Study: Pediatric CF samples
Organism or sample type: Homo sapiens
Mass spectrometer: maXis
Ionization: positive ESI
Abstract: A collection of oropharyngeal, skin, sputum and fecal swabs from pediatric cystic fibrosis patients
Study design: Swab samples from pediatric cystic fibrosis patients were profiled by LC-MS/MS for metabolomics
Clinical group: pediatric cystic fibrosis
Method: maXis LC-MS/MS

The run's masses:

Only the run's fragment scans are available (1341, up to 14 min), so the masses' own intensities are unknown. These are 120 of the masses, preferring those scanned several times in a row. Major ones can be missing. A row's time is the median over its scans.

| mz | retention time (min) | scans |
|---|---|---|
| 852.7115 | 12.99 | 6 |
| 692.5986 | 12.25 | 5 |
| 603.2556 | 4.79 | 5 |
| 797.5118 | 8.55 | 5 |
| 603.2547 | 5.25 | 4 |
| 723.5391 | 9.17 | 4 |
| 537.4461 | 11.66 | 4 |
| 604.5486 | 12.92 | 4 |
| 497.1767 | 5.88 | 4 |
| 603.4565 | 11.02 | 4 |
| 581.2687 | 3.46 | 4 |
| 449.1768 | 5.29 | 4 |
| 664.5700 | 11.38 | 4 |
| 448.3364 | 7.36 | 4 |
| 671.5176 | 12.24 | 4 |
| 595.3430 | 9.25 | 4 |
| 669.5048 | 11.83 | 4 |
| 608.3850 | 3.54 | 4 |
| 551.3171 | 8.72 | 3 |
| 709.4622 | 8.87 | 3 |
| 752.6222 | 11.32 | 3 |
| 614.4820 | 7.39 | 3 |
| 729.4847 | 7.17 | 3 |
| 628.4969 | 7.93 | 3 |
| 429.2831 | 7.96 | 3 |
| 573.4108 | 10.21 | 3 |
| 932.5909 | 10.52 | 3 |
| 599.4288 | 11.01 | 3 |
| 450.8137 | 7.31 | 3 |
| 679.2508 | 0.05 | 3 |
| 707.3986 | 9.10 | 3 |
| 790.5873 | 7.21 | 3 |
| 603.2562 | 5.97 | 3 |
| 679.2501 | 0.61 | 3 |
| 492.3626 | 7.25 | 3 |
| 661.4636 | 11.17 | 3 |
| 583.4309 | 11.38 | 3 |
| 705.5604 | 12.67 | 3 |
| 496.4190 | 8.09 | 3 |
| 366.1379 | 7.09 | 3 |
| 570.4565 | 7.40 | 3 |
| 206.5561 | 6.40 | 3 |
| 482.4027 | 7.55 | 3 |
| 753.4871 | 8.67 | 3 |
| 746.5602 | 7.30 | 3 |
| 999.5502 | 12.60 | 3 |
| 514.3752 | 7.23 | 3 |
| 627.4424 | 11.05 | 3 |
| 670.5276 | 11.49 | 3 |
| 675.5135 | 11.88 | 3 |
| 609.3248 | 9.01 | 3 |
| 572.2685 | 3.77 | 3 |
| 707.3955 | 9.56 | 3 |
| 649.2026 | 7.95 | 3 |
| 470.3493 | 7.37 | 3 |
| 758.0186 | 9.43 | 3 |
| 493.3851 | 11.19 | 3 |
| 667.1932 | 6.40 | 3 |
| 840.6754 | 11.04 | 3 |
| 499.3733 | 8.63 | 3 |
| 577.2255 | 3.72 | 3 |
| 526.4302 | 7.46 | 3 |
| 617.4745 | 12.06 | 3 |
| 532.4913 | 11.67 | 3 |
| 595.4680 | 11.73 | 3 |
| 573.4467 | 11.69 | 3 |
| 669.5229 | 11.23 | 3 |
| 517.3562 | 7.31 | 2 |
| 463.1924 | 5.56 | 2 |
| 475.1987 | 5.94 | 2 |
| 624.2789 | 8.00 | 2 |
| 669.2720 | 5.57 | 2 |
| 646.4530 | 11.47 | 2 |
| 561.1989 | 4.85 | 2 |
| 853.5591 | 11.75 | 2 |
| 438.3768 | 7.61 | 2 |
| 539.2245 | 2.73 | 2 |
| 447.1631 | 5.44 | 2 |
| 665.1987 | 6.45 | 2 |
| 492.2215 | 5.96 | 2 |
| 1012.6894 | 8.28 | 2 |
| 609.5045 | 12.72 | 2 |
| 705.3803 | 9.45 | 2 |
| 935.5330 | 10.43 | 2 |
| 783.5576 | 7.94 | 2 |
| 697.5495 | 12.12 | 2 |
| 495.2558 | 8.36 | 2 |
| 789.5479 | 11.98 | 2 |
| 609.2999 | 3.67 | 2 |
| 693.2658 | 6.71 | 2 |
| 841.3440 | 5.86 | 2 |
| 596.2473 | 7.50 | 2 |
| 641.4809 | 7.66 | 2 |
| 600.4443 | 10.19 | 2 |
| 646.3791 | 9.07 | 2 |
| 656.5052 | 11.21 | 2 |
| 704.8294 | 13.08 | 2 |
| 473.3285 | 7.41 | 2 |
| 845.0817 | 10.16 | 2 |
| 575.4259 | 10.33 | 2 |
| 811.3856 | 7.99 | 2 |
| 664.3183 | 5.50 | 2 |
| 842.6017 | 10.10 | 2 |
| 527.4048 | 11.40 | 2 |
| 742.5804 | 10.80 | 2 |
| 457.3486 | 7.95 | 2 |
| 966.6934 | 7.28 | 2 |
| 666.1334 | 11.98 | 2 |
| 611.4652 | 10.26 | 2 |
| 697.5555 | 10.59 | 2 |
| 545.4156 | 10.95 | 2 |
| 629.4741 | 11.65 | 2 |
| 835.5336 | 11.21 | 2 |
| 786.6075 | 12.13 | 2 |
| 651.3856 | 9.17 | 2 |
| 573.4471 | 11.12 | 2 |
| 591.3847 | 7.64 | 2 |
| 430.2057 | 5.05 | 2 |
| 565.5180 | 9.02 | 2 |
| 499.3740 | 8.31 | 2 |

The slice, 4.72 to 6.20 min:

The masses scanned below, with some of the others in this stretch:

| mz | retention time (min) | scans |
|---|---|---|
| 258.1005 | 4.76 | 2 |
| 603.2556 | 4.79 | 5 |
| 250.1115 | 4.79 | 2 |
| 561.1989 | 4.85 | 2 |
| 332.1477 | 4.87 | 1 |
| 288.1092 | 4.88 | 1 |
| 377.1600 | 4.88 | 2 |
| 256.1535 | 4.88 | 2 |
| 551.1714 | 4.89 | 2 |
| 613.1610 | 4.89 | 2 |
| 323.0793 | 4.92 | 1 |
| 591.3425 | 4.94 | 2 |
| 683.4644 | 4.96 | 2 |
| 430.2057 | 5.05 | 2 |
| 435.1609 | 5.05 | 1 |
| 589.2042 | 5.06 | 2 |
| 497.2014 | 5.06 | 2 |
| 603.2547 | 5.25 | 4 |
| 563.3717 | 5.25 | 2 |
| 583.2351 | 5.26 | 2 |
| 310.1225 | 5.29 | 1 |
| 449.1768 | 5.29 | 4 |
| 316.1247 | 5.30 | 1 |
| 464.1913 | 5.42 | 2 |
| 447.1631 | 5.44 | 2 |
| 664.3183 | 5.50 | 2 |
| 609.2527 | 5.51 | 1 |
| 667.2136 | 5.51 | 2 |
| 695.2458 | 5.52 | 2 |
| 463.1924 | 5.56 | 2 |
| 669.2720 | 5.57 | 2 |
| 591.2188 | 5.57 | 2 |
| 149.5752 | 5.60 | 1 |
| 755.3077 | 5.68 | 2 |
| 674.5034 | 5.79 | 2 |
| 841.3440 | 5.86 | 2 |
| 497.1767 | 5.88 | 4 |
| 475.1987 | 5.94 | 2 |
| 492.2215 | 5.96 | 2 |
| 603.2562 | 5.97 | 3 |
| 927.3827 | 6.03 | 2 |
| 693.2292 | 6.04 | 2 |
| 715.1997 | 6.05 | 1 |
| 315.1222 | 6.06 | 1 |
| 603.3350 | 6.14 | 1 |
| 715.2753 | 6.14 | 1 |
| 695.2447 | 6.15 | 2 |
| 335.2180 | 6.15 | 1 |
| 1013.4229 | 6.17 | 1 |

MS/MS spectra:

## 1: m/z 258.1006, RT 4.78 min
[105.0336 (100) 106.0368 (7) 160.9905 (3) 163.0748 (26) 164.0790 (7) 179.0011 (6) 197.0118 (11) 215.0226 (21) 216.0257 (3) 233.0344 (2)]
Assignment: Probably not a sample metabolite as such: calcium adduct ion, CaC10H20NO4+. (p = 0.52)

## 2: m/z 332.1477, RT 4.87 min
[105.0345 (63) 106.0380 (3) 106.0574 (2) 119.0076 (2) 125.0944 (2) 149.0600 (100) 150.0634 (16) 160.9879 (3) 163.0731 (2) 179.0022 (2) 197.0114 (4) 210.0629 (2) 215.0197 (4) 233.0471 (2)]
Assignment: Best structure, with high confidence: Diethylene glycol dibenzoate, O=C(OCCOCCOC(=O)c1ccccc1)c1ccccc1 (C18H18O5, [M+NH4]+). (p = 0.91). Class: Benzene and substituted derivatives. A better scan would help confirm this.
Structure candidates for C18H18O5 [M+NH4]+, most likely first: 91% Diethylene glycol dibenzoate, O=C(OCCOCCOC(=O)c1ccccc1)c1ccccc1; 9% not listed
Peak assignments: 149.0600 C9H9O2+ (piece *CCOC(=O)c1ccccc1)

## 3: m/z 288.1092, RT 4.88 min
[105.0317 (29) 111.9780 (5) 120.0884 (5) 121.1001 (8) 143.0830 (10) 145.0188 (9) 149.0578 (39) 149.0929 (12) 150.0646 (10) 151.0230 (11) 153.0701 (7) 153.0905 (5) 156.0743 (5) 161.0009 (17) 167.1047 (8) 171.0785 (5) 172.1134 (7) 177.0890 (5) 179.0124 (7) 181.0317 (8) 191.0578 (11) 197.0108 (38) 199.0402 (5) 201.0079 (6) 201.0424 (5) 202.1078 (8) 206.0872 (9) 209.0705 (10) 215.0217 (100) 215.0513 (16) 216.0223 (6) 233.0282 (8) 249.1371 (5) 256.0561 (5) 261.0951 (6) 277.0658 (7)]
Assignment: Fragments with one fitting formula: 153.0701 C12H9+, 121.1001 C9H13+.

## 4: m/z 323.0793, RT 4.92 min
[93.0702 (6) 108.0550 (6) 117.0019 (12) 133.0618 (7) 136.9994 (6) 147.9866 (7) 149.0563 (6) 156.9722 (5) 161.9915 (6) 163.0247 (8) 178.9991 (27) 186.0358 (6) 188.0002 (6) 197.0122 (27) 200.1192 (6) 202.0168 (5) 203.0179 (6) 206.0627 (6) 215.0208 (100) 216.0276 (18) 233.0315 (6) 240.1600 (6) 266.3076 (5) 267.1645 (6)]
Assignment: Fragments with one fitting formula: 108.0550 C5H6N3+, 93.0702 C7H9+.

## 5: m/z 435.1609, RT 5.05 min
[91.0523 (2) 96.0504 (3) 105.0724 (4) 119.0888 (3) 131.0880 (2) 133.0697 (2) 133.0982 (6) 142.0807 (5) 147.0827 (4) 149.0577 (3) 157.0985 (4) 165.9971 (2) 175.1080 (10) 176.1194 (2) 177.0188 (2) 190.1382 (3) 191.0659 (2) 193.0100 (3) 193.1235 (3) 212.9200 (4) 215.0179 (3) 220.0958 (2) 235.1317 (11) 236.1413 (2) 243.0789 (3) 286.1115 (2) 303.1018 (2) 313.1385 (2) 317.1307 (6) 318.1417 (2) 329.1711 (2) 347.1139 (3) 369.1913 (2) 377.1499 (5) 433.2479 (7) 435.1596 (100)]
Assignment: Ion formula probably C20H28NaO9+.

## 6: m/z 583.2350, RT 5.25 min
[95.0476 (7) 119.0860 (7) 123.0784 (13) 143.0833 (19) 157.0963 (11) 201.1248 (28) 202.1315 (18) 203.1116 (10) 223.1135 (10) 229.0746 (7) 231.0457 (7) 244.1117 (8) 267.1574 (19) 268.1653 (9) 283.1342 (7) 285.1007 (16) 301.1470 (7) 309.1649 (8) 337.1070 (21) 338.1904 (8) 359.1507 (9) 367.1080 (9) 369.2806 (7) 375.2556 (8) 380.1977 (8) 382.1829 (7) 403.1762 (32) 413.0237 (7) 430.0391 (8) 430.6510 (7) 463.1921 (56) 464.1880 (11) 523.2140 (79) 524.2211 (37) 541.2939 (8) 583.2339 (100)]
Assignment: Composition C26H40NaO13+; not identified further. A better scan would help confirm this. (p = 0.92).
Peak assignments: 583.2339 C26H40NaO13+ precursor; 523.2140 C24H36NaO11+ loss of C2H4O2; 464.1880 C20H32O12+•; 463.1921 C22H32NaO9+ loss of C4H8O4; 380.1977 C24H28O4+•; 309.1649 C15H26NaO5+; 301.1470 C11H25O9+; 268.1653 C15H24O4+•; 267.1574 C15H23O4+; 231.0457 C7H12NaO7+; 201.1248 C12H18NaO+; 123.0784 C6H12NaO+; 119.0860 C9H11+

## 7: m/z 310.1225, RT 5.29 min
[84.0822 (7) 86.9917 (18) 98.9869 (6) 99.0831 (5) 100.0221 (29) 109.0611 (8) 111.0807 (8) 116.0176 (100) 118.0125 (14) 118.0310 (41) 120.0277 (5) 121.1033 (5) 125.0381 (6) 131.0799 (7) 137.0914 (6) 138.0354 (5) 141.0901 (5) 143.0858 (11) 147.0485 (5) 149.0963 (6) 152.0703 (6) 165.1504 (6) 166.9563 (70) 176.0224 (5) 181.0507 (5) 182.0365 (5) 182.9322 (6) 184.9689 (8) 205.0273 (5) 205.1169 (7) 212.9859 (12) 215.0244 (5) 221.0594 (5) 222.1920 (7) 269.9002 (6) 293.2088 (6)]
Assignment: Fragments with one fitting formula: 152.0703 C8H10NO2+, 149.0963 C10H13O+, 143.0858 C11H11+, 111.0807 C7H11O+.

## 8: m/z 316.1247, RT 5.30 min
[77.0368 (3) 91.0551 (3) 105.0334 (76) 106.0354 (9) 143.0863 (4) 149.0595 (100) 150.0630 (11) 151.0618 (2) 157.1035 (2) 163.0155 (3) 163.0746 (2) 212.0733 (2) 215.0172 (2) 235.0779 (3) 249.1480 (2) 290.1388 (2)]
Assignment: Tentatively Diethylene glycol dibenzoate, O=C(OCCOCCOC(=O)c1ccccc1)c1ccccc1 (C18H18O5, [M+H]+). (p = 0.66) Class: Benzene and substituted derivatives. The selected precursor is its M+1 isotope peak.

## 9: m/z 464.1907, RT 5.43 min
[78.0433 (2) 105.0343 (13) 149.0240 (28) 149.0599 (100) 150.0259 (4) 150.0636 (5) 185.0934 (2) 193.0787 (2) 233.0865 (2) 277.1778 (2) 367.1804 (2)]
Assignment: Ion formula probably C23H30NO9+. A better scan would help confirm this. (p = 0.70).
Structure candidates for C23H29NO9 [M+H]+, most likely first: 11% O=C(OCCOCCOCCOCCOCCOc1ccc([N+](=O)[O-])cc1)c1ccccc1; 89% not listed
Peak assignments: 149.0599 C9H9O2+

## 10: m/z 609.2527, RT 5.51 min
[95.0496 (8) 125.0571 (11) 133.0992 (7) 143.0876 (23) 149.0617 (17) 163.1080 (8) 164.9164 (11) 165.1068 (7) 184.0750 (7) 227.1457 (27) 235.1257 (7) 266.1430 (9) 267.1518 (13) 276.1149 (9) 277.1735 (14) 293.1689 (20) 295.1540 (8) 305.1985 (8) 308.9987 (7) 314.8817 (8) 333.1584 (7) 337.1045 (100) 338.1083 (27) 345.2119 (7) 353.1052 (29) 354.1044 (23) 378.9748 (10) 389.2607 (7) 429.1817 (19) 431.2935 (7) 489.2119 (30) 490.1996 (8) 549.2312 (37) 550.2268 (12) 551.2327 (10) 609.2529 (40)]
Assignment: Composition C28H42NaO13+; not identified further. A better scan would help confirm this. Much of the strong signal is not assigned to this ion.

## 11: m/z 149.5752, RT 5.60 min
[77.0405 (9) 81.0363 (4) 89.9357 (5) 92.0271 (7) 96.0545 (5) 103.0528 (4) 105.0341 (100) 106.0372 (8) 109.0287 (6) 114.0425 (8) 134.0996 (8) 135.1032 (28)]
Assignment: Not annotated.

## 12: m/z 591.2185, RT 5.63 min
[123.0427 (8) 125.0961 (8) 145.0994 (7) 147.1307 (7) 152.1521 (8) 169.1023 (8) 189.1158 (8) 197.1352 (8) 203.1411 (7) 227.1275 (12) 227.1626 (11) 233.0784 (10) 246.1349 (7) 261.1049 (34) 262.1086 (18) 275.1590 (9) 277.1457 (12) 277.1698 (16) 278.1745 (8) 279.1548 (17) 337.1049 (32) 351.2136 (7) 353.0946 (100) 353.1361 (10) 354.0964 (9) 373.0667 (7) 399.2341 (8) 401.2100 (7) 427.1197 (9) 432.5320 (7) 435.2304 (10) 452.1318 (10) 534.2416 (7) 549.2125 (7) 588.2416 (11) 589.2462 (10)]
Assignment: Ion formula probably C31H36NaO10+. A better scan would help confirm this. Much of the strong signal is not assigned to this ion.

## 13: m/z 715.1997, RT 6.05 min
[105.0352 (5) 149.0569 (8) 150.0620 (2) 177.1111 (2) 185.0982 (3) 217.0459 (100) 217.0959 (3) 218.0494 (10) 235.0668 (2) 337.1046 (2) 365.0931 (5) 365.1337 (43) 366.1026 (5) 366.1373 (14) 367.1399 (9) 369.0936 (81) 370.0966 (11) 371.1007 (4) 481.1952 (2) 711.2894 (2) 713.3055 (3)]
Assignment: Ion formula probably C36H36NaO14+. A better scan would help confirm this. (p = 0.75).
Peak assignments: 369.0936 C18H18NaO7+; 365.1337 C20H22NaO5+; 217.0459 C10H10NaO4+; 149.0569 C7H10NaO2+

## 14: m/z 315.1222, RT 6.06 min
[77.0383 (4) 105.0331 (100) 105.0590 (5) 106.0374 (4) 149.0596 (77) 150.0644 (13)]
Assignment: [M+H]+ of C18H18O5; probably Diethylene glycol dibenzoate, O=C(OCCOCCOC(=O)c1ccccc1)c1ccccc1 or a near isomer. (p = 0.85).
Structure candidates for C18H18O5 [M+H]+, most likely first: 48% Diethylene glycol dibenzoate, O=C(OCCOCCOC(=O)c1ccccc1)c1ccccc1; 52% not listed
Peak assignments: 149.0596 C9H9O2+ loss of C9H10O3; 105.0331 C7H5O+

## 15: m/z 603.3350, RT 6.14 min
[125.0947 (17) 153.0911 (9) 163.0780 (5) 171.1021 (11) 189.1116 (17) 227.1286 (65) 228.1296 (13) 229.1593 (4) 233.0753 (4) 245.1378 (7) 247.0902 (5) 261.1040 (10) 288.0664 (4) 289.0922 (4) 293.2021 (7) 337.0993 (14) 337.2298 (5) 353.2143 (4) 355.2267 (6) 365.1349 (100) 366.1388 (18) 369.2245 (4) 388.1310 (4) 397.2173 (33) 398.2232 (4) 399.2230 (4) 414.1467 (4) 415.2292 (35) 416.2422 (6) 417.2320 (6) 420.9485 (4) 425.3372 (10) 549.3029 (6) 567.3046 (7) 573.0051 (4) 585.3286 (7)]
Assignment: Ion formula probably C30H51O12+. A better scan would help confirm this. Much of the strong signal is not assigned to this ion.

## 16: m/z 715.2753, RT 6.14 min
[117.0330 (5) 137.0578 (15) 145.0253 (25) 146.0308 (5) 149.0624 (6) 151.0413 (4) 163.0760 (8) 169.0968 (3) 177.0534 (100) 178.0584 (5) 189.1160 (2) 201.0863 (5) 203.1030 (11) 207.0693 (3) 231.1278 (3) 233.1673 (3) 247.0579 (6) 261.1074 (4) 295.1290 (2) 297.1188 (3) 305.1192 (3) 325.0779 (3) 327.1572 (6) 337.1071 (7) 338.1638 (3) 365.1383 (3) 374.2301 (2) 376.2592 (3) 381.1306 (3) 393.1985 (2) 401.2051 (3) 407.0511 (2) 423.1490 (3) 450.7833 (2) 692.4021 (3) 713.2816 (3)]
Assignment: Tentatively COc1cc(C=CC(=O)OCC(Cc2ccc(O)c(OC)c2)C(COC(=O)C=Cc2ccc(O)c(OC)c2)Cc2ccc(O)c(OC)c2)ccc1O (C40H42O12, [M+H]+). A better scan would help confirm this. (p = 0.60).
Structure candidates for C40H42O12 [M+H]+, most likely first: 60% COc1cc(C=CC(=O)OCC(Cc2ccc(O)c(OC)c2)C(COC(=O)C=Cc2ccc(O)c(OC)c2)Cc2ccc(O)c(OC)c2)ccc1O; 4% COc1ccc(C=CC(=O)OCC(Cc2ccc(O)c(OC)c2)C(COC(=O)C=Cc2ccc(O)c(OC)c2)Cc2ccc(O)c(OC)c2)cc1O; 36% not listed
Peak assignments: 337.1071 C20H17O5+; 327.1572 C20H23O4+; 177.0534 C10H9O3+; 117.0330 C8H5O+

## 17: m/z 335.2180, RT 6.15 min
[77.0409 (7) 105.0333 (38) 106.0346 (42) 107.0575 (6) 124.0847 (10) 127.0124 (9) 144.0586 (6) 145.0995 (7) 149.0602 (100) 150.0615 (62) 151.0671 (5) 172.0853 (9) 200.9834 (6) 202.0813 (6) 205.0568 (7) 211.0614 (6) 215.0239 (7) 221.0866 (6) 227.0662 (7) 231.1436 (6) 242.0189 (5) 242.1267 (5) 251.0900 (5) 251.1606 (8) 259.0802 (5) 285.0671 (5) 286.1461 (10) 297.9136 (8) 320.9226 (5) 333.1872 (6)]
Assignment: Ion formula probably C18H32NaO4+. A better scan would help confirm this. (p = 0.84).
Peak assignments: 251.1606 C13H24NaO3+ loss of C5H8O; 149.0602 C9H9O2+; 105.0333 C7H5O+

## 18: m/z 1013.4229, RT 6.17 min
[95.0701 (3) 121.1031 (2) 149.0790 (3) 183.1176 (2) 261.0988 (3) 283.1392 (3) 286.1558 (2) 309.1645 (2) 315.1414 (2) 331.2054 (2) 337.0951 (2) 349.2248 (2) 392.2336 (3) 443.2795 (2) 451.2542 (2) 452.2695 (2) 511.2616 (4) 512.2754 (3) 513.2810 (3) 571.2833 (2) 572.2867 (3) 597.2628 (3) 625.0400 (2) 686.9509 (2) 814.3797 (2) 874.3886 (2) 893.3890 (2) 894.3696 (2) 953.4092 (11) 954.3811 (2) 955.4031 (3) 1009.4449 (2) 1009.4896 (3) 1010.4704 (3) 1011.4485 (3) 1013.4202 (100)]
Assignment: Ion formula probably C46H70NaO23+. A better scan would help confirm this. (p = 0.68).
Peak assignments: 1013.4202 C46H70NaO23+ precursor; 874.3886 C43H63NaO17+•; 597.2628 C31H42NaO10+; 571.2833 C30H44NaO9+; 451.2542 C21H39O10+; 443.2795 C27H39O5+; 392.2336 C26H32O3+•; 337.0951 C9H21O13+; 331.2054 C24H27O+; 309.1645 C24H21+; 286.1558 C18H22O3+•; 283.1392 C11H23O8+

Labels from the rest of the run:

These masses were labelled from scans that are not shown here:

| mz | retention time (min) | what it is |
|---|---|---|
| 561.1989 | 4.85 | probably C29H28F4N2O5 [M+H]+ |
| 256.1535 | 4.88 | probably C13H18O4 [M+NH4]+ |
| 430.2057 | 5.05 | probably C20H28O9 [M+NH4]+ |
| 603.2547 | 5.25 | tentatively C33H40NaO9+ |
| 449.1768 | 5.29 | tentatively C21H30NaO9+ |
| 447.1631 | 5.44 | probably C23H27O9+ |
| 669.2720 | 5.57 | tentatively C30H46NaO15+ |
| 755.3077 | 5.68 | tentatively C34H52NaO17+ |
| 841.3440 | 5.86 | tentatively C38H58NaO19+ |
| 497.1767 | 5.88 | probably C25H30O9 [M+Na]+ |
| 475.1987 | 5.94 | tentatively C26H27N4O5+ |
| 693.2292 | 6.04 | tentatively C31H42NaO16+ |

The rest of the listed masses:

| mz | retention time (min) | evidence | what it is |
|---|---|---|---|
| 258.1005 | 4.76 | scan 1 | probably a calcium adduct ion |
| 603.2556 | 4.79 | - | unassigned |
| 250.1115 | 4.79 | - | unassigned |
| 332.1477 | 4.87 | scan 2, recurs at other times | likely Diethylene glycol dibenzoate, C18H18O5 [M+NH4]+, usually a lab contaminant (perhaps background, or a peak's tail) |
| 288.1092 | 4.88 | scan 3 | unassigned |
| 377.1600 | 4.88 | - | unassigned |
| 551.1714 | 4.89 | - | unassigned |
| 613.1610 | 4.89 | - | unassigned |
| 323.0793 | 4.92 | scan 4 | unassigned |
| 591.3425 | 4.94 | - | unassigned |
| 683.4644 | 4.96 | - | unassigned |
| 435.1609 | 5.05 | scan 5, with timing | probably [M+Na]+ of the molecule that gives 430.2057 (C20H28O9) |
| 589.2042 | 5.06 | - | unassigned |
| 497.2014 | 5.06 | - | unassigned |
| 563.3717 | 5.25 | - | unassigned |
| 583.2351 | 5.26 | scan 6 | probably C26H40NaO13+ |
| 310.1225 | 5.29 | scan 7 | unassigned |
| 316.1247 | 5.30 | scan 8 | perhaps an isotope peak of C18H19O5+ |
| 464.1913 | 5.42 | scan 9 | tentatively C23H30NO9+ |
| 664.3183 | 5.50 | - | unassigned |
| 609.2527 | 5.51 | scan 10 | probably C28H42NaO13+ (the spectrum may be mixed) |
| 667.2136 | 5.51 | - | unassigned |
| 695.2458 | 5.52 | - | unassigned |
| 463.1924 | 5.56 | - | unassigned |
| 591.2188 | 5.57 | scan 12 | tentatively C31H36NaO10+ (the spectrum may be mixed) |
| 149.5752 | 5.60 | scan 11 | unassigned |
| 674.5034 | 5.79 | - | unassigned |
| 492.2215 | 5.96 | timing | probably [M+NH4]+ of the molecule that gives 497.1767 (C25H30O9) |
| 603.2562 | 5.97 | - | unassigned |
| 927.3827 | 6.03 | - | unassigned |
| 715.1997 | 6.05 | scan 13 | tentatively C36H36NaO14+ |
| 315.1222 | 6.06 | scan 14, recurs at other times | likely Diethylene glycol dibenzoate or an isomer, C18H18O5 [M+H]+, usually a lab contaminant (perhaps background, or a peak's tail) |
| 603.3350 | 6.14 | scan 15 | tentatively C30H51O12+ (the spectrum may be mixed) |
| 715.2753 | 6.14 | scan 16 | tentatively COc1cc(C=CC(=O)OCC(Cc2ccc(O)c(OC)c2)C(COC(=O)C=Cc2ccc(O)c(OC)c2)Cc2ccc(O)c(OC)c2)ccc1O, C40H42O12 [M+H]+ |
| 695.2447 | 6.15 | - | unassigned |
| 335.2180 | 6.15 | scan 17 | tentatively C18H32NaO4+ |
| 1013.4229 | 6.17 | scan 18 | tentatively C46H70NaO23+ |

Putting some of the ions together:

- At 5.05 min, 2 masses probably come from one molecule, C20H28O9: 430.2057 [M+NH4]+ and 435.1609 [M+Na]+.
- At 5.88 min, 2 masses probably come from one molecule, C25H30O9: 497.1767 [M+Na]+ and 492.2215 [M+NH4]+.